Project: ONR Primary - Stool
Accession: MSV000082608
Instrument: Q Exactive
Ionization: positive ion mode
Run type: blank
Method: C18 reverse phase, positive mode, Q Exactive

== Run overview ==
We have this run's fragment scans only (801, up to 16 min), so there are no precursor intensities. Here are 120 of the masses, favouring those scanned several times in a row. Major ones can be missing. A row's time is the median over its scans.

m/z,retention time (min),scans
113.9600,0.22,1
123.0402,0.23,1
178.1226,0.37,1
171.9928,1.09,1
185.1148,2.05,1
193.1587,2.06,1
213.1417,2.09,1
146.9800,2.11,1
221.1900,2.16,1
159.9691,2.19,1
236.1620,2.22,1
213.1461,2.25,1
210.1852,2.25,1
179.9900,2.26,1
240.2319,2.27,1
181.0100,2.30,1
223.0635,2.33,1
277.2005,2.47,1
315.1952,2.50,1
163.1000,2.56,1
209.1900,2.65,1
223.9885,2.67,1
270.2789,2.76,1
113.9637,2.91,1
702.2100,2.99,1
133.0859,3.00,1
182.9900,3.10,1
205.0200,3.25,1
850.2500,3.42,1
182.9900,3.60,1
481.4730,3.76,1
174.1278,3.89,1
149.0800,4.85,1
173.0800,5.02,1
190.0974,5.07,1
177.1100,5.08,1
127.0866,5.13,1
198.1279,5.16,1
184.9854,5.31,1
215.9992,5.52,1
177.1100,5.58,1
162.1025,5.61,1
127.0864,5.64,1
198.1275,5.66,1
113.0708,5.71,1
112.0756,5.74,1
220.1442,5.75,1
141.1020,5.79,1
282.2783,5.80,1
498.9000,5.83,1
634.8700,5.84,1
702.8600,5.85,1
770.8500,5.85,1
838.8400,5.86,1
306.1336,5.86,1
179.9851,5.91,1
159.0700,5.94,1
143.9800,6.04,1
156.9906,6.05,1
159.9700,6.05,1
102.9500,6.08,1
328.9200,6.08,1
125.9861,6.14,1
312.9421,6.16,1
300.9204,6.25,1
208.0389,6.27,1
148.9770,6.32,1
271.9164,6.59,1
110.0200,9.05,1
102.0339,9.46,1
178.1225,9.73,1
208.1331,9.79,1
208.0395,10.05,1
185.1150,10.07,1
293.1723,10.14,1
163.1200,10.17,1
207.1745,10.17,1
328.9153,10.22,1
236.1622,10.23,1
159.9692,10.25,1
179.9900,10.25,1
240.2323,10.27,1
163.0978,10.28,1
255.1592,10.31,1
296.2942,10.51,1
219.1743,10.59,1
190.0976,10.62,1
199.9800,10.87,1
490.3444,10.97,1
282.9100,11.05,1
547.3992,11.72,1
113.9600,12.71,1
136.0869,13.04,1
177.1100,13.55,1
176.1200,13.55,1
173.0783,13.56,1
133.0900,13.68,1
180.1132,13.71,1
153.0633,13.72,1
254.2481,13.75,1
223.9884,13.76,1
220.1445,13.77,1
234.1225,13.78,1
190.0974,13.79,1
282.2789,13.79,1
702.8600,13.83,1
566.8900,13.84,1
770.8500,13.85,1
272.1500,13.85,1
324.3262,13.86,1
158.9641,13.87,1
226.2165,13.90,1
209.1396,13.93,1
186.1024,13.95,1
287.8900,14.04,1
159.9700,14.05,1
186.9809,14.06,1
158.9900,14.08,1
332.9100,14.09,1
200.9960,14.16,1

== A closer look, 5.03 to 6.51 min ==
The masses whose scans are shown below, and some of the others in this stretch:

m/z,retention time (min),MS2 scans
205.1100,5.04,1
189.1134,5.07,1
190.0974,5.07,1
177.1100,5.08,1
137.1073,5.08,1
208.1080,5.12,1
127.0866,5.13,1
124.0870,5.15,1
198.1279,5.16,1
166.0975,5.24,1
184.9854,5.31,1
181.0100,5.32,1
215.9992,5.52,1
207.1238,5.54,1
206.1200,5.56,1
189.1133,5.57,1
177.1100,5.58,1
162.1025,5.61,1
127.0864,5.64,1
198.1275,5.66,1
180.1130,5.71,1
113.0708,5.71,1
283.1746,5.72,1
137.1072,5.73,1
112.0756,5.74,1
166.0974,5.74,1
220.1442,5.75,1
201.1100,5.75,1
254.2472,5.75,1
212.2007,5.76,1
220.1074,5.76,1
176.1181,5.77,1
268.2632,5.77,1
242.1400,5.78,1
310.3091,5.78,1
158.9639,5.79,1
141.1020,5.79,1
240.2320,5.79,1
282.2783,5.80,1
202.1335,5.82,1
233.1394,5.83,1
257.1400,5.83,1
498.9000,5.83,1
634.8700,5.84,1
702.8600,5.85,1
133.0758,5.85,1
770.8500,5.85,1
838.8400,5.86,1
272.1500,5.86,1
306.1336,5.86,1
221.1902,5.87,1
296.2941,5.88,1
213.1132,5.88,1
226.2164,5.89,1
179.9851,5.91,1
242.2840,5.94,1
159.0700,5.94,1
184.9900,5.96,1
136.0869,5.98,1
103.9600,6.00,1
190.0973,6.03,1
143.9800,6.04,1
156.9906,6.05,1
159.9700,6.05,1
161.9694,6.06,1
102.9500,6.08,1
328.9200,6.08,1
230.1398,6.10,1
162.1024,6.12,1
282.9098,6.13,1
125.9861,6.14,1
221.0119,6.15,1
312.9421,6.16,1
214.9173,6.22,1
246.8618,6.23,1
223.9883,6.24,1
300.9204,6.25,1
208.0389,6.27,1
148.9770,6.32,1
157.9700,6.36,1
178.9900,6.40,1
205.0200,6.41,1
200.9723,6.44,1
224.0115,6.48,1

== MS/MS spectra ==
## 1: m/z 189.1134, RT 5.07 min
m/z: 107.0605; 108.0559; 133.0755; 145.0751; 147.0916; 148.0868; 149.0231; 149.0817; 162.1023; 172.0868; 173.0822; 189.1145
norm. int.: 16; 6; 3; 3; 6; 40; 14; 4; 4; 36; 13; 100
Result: The ion is C10H13N4+.
Fragment ions: 107.0605 C6H7N2+; 108.0559 C5H6N3+; 133.0755 C8H9N2+; 145.0751 C9H9N2+; 147.0916 C9H11N2+; 148.0868 C8H10N3+; 149.0817 C7H9N4+; 162.1023 C9H12N3+; 172.0868 C10H10N3+; 173.0822 C9H9N4+; 189.1145 precursor

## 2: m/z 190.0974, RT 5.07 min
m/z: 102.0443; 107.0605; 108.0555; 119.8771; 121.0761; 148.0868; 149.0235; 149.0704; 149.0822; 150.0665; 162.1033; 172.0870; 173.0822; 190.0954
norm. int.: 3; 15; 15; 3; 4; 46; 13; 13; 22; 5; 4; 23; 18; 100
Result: Neutral losses: H2O to 172.0870, C2H2O to 148.0868.

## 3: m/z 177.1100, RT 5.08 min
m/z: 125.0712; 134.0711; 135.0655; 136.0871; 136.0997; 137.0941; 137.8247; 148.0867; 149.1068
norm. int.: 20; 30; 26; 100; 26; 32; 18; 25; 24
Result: No confident match or formula.

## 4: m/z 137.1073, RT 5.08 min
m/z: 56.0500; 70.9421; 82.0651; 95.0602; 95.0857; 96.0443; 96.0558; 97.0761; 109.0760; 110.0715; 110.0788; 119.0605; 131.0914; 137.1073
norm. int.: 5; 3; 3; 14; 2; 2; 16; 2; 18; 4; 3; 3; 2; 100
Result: The ion is C8H13N2+.
Fragment ions: 56.0500 C3H6N+; 82.0651 C5H8N+; 95.0602 C5H7N2+; 95.0857 C7H11+; 97.0761 C5H9N2+; 109.0760 C6H9N2+; 137.1073 precursor

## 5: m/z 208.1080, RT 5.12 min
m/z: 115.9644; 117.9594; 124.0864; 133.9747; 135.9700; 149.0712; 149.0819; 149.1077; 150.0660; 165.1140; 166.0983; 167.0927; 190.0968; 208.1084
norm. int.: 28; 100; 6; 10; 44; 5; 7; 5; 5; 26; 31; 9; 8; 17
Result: The ion is C10H14N3O2+. Another ion of the same compound would help confirm this. Much of the strong signal is not assigned to this ion.

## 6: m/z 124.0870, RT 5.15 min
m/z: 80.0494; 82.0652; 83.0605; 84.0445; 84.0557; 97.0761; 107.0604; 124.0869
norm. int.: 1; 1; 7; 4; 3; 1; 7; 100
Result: The ion is C6H10N3+.
Fragment ions: 80.0494 C5H6N+; 82.0652 C5H8N+; 83.0605 C4H7N2+; 84.0557 C3H6N3+; 97.0761 C5H9N2+; 107.0604 C6H7N2+; 124.0869 precursor

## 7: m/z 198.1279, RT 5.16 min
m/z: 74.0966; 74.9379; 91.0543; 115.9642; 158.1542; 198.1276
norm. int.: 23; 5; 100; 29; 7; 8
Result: The ion is C14H16N+.
Fragment ions: 91.0543 C7H7+; 198.1276 precursor

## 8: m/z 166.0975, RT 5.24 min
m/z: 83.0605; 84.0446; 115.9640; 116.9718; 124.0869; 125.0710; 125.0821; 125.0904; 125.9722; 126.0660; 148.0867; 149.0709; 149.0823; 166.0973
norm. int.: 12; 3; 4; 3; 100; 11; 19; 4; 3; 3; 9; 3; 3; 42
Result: C8H12N3O+; most likely C8H11N3O as [M+H]+. No structure assigned.
Fragment ions: 83.0605 C4H7N2+; 124.0869 C6H10N3+; 125.0710 C6H9N2O+; 148.0867 C8H10N3+; 166.0973 precursor
Ranked candidates for C8H11N3O [M+H]+: N-(2,5-dimethylpyrimidin-4-yl)acetamide, CC(=O)Nc1nc(C)ncc1C (in silico) 0.09; CC(=O)Nc1cnc(C)nc1C (in silico) 0.04; CC(=O)Nc1nc(C)cnc1C (in silico) 0.04; none of these 0.83

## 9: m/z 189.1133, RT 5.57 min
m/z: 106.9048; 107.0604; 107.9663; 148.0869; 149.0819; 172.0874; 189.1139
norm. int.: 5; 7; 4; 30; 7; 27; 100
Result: The ion is C10H13N4+.
Fragment ions: 107.0604 C6H7N2+; 148.0869 C8H10N3+; 149.0819 C7H9N4+; 172.0874 C10H10N3+; 189.1139 precursor

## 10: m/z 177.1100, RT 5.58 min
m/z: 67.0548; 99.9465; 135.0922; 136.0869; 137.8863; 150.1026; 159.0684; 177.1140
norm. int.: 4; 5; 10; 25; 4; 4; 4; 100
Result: No confident match or formula.

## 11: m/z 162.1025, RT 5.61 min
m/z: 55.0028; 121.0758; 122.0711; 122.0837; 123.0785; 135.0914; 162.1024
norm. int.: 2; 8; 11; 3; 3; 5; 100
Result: The ion is C9H12N3+.
Fragment ions: 121.0758 C7H9N2+; 122.0711 C6H8N3+; 122.0837 C7H10N2+•; 123.0785 C6H9N3+•; 135.0914 C8H11N2+; 162.1024 precursor

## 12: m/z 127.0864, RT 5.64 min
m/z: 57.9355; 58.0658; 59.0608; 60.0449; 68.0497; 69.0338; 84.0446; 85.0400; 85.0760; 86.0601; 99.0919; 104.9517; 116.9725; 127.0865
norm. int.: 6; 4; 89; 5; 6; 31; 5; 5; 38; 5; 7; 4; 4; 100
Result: C6H11N2O+; most likely C6H10N2O as [M+H]+. No structure assigned.
Fragment ions: 58.0658 C3H8N+; 59.0608 C2H7N2+; 60.0449 C2H6NO+; 68.0497 C4H6N+; 69.0338 C4H5O+; 84.0446 C4H6NO+; 85.0400 C3H5N2O+; 85.0760 C4H9N2+; 86.0601 C4H8NO+; 99.0919 C5H11N2+; 127.0865 precursor
Ranked candidates for C6H10N2O [M+H]+: 2,4-dimethyl-4,5-dihydro-1H-pyrimidin-6-one, CC1=NC(C)CC(=O)N1 0.27; 2-methyl-1,4,5,6-tetrahydro-1,3-diazepin-7-one, CC1=NCCCC(=O)N1 0.06; none of these 0.67

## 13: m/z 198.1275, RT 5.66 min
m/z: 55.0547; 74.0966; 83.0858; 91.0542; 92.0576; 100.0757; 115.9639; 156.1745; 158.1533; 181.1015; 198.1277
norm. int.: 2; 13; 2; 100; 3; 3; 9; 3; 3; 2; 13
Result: The ion is C14H16N+.
Fragment ions: 91.0542 C7H7+; 198.1277 precursor

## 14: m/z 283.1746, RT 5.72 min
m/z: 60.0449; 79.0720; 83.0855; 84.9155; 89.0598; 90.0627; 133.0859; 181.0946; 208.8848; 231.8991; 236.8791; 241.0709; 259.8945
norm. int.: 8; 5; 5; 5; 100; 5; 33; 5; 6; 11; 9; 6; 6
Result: Candidate ion formulas, none certain: C12H27O7+, score 0.34.

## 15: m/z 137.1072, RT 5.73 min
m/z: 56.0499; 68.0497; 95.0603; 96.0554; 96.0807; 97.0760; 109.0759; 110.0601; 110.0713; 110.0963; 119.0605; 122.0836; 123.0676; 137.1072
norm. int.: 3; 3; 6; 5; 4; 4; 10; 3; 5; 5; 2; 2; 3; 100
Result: The ion is C8H13N2+.
Fragment ions: 56.0499 C3H6N+; 68.0497 C4H6N+; 95.0603 C5H7N2+; 96.0807 C6H10N+; 97.0760 C5H9N2+; 109.0759 C6H9N2+; 110.0963 C7H12N+; 122.0836 C7H10N2+•; 137.1072 precursor

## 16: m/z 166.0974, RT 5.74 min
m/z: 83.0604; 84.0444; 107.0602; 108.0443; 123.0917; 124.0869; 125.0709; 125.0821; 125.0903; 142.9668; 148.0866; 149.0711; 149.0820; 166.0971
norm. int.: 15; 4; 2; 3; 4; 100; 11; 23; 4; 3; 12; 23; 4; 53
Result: C8H12N3O+; most likely C8H11N3O as [M+H]+. No structure assigned.
Fragment ions: 83.0604 C4H7N2+; 123.0917 C7H11N2+; 124.0869 C6H10N3+; 125.0709 C6H9N2O+; 148.0866 C8H10N3+; 149.0711 C8H9N2O+; 166.0971 precursor
Ranked candidates for C8H11N3O [M+H]+: N-(2,5-dimethylpyrimidin-4-yl)acetamide, CC(=O)Nc1nc(C)ncc1C (in silico) 0.09; CC(=O)Nc1cnc(C)nc1C (in silico) 0.04; CC(=O)Nc1nc(C)cnc1C (in silico) 0.04; none of these 0.83

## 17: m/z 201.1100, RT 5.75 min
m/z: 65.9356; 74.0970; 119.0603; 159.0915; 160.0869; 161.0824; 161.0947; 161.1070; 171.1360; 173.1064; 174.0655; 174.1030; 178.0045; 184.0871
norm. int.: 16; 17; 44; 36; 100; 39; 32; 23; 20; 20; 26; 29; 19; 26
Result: No annotation.

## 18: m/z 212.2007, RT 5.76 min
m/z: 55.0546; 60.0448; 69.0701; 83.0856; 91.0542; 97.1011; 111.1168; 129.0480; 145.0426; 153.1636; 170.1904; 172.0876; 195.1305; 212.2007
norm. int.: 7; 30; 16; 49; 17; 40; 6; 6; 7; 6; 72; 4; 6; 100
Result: The ion is C13H26NO+.
Fragment ions: 55.0546 C4H7+; 60.0448 C2H6NO+; 69.0701 C5H9+; 83.0856 C6H11+; 91.0542 C7H7+; 97.1011 C7H13+; 111.1168 C8H15+; 153.1636 C11H21+; 170.1904 C11H24N+; 212.2007 precursor

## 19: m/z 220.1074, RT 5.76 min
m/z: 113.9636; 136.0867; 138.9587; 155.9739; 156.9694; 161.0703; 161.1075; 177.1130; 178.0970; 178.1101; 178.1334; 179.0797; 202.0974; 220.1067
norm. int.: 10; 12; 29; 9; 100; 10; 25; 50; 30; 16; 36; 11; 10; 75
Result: Tentative composition C11H14N3O2+. This spectrum alone may not be enough to confirm it.

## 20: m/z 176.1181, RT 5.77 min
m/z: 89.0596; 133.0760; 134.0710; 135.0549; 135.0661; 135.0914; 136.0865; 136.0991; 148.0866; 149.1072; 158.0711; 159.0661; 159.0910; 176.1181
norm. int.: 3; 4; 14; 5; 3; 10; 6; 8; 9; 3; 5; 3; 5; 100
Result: The ion is C10H14N3+.
Fragment ions: 133.0760 C8H9N2+; 134.0710 C7H8N3+; 135.0914 C8H11N2+; 136.0865 C7H10N3+; 136.0991 C8H12N2+•; 148.0866 C8H10N3+; 149.1072 C9H13N2+; 159.0910 C10H11N2+; 176.1181 precursor

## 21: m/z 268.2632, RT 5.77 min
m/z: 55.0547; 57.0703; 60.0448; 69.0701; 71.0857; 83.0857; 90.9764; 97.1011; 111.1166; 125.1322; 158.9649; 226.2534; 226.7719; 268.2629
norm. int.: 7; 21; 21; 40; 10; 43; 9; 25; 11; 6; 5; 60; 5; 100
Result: Tentative composition C17H34NO+.
Fragment ions: 55.0547 C4H7+; 57.0703 C4H9+; 60.0448 C2H6NO+; 69.0701 C5H9+; 71.0857 C5H11+; 83.0857 C6H11+; 97.1011 C7H13+; 111.1166 C8H15+; 125.1322 C9H17+; 226.2534 C15H32N+; 268.2629 precursor

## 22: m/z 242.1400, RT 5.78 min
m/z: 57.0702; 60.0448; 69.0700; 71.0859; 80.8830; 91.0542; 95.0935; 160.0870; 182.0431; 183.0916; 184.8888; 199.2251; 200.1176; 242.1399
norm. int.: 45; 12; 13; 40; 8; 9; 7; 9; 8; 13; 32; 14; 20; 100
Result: Tentative composition C13H16N5+. Another ion of the same compound would help confirm this.
Fragment ions: 57.0702 C4H9+; 69.0700 C5H9+; 71.0859 C5H11+; 91.0542 C7H7+; 160.0870 C9H10N3+; 183.0916 C12H11N2+; 200.1176 C12H14N3+; 242.1399 precursor

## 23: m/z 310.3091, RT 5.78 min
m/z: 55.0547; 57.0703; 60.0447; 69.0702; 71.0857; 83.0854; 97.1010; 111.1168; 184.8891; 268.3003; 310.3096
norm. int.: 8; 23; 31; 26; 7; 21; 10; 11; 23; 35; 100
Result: The ion is C20H40NO+.
Fragment ions: 55.0547 C4H7+; 57.0703 C4H9+; 60.0447 C2H6NO+; 69.0702 C5H9+; 71.0857 C5H11+; 83.0854 C6H11+; 97.1010 C7H13+; 111.1168 C8H15+; 268.3003 C18H38N+; 310.3096 precursor

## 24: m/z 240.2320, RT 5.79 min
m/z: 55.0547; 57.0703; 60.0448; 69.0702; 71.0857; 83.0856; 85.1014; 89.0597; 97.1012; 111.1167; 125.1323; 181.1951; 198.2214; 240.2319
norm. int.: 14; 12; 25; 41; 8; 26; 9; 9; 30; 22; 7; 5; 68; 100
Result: The ion is C15H30NO+.
Fragment ions: 55.0547 C4H7+; 57.0703 C4H9+; 60.0448 C2H6NO+; 69.0702 C5H9+; 71.0857 C5H11+; 83.0856 C6H11+; 85.1014 C6H13+; 97.1012 C7H13+; 111.1167 C8H15+; 125.1323 C9H17+; 181.1951 C13H25+; 198.2214 C13H28N+; 240.2319 precursor

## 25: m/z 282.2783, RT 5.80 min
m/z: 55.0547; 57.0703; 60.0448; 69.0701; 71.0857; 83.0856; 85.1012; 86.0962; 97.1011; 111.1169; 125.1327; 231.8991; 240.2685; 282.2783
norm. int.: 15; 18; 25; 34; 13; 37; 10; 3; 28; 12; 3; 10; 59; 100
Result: The ion is C18H36NO+.
Fragment ions: 55.0547 C4H7+; 57.0703 C4H9+; 60.0448 C2H6NO+; 69.0701 C5H9+; 71.0857 C5H11+; 83.0856 C6H11+; 85.1012 C6H13+; 86.0962 C5H12N+; 97.1011 C7H13+; 111.1169 C8H15+; 125.1327 C9H17+; 240.2685 C16H34N+; 282.2783 precursor
Ranked candidates: N-[(E)-hexadec-2-enyl]acetamide, CCCCCCCCCCCCCC=CCNC(C)=O as [M+H]+ 0.27; N-[(2S,3R)-3-hydroxyhexadecan-2-yl]acetamide, CCCCCCCCCCCCCC(O)C(C)NC(C)=O as [M+H-H2O]+ 0.08; none of these 0.65

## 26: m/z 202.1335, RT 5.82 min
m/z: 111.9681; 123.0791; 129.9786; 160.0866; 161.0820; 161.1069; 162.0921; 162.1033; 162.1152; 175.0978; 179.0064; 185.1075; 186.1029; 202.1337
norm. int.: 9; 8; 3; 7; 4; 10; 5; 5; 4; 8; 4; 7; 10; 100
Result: Tentative composition C12H16N3+.
Fragment ions: 123.0791 C6H9N3+•; 160.0866 C9H10N3+; 161.1069 C10H13N2+; 162.1033 C9H12N3+; 162.1152 C10H14N2+•; 185.1075 C12H13N2+; 186.1029 C11H12N3+; 202.1337 precursor

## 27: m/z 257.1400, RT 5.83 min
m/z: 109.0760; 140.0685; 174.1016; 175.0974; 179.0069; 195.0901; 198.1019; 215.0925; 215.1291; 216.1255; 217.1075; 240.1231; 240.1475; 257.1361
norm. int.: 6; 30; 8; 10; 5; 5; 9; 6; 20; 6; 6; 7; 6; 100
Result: Candidate ion formulas, none certain: C14H17N4O+, score 0.41. Neutral losses: C2H2O to 215.1291, C3H6 to 215.0925.

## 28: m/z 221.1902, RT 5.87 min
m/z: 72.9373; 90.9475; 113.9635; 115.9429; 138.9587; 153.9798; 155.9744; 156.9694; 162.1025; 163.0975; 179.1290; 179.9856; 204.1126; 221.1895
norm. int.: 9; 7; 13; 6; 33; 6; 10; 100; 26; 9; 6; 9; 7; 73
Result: Likely inorganic or metal-containing ion.

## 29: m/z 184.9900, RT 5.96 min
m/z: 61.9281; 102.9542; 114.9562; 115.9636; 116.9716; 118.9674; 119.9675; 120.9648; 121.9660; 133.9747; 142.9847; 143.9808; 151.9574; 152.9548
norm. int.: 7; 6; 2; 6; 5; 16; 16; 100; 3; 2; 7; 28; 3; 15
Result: Likely inorganic or metal-containing ion.

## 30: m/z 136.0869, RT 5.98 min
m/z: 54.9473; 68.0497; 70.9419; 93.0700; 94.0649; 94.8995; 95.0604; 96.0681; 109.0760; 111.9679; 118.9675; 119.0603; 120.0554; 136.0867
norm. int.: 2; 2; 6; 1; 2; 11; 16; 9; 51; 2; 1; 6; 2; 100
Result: The ion is C7H10N3+.
Fragment ions: 95.0604 C5H7N2+; 109.0760 C6H9N2+; 119.0603 C7H7N2+; 120.0554 C6H6N3+; 136.0867 precursor

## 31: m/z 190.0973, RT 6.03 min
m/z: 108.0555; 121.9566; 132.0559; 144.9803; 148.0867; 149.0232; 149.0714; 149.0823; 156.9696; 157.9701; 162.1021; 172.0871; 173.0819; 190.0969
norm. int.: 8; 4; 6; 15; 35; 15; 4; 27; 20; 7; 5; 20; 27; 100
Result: Tentative composition C10H12N3O+.

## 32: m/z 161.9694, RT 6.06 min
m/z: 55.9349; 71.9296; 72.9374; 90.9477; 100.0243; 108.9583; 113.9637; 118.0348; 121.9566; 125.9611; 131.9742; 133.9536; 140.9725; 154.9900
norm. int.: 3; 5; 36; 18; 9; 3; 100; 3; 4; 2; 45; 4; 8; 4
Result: Likely inorganic or metal-containing ion.

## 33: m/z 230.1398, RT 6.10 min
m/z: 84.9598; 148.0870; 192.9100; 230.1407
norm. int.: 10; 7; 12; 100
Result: The ion is C12H16N5+. A better scan would help confirm this.

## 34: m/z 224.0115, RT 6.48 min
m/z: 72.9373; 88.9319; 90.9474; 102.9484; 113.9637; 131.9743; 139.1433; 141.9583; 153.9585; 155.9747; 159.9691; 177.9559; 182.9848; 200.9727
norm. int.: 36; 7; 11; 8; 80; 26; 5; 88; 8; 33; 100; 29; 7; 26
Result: Likely inorganic or metal-containing ion.

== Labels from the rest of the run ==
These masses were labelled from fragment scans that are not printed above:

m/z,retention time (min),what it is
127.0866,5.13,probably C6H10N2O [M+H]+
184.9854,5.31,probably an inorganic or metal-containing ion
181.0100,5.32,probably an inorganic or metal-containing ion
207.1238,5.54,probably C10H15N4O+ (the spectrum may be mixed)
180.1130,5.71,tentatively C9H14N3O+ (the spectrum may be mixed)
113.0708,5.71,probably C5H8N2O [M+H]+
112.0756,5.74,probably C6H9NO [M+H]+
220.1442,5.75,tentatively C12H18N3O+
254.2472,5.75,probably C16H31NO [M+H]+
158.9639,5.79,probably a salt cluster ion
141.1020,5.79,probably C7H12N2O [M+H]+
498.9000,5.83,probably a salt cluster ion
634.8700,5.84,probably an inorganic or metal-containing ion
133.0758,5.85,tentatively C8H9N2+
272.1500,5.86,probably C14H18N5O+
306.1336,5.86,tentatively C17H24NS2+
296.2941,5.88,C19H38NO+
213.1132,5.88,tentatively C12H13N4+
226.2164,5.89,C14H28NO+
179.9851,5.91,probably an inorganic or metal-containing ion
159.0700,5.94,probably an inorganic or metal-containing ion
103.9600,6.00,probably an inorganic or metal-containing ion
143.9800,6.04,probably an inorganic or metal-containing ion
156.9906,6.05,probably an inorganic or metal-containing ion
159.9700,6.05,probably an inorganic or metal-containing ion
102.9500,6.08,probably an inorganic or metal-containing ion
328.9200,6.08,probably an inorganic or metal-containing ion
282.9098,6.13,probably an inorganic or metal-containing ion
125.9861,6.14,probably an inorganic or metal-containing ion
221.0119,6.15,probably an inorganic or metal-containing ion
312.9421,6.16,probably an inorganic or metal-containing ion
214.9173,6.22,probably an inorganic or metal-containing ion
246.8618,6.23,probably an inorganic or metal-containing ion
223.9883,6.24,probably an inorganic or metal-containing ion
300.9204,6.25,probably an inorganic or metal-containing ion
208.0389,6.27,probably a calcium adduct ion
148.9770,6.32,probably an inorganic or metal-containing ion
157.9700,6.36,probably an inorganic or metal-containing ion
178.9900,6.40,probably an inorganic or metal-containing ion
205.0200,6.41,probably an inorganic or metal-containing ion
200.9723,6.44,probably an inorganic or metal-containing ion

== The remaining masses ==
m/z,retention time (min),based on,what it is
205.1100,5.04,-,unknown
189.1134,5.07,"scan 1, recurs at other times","C10H13N4+ (perhaps background, or a peak's tail)"
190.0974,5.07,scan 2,unknown
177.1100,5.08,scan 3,unknown
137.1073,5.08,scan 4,C8H13N2+
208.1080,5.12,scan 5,probably C10H14N3O2+ (the spectrum may be mixed)
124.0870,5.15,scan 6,C6H10N3+
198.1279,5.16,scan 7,C14H16N+
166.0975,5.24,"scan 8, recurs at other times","probably C8H11N3O [M+H]+ (perhaps background, or a peak's tail)"
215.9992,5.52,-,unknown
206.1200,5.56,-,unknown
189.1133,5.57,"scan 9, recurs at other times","C10H13N4+ (perhaps background, or a peak's tail)"
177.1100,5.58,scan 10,unknown
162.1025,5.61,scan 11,C9H12N3+
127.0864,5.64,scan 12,probably C6H10N2O [M+H]+
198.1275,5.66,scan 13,C14H16N+
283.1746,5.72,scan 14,unknown
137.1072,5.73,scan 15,C8H13N2+
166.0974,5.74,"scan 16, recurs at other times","probably C8H11N3O [M+H]+ (perhaps background, or a peak's tail)"
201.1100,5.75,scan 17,unknown
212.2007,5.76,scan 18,C13H26NO+
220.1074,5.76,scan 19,tentatively C11H14N3O2+
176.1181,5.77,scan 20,C10H14N3+
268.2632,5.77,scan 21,tentatively C17H34NO+
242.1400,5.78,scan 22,tentatively C13H16N5+
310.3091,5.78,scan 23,C20H40NO+
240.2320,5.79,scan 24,C15H30NO+
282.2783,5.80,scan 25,C18H36NO+
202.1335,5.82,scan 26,tentatively C12H16N3+
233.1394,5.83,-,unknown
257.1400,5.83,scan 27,unknown
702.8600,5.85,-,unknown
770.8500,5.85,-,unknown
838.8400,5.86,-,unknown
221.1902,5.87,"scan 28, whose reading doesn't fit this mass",unknown
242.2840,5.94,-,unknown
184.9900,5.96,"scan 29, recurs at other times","probably an inorganic or metal-containing ion (perhaps background, or a peak's tail)"
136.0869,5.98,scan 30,C7H10N3+
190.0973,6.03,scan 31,tentatively C10H12N3O+
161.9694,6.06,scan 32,probably an inorganic or metal-containing ion
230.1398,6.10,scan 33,probably C12H16N5+
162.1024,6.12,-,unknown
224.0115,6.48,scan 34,probably an inorganic or metal-containing ion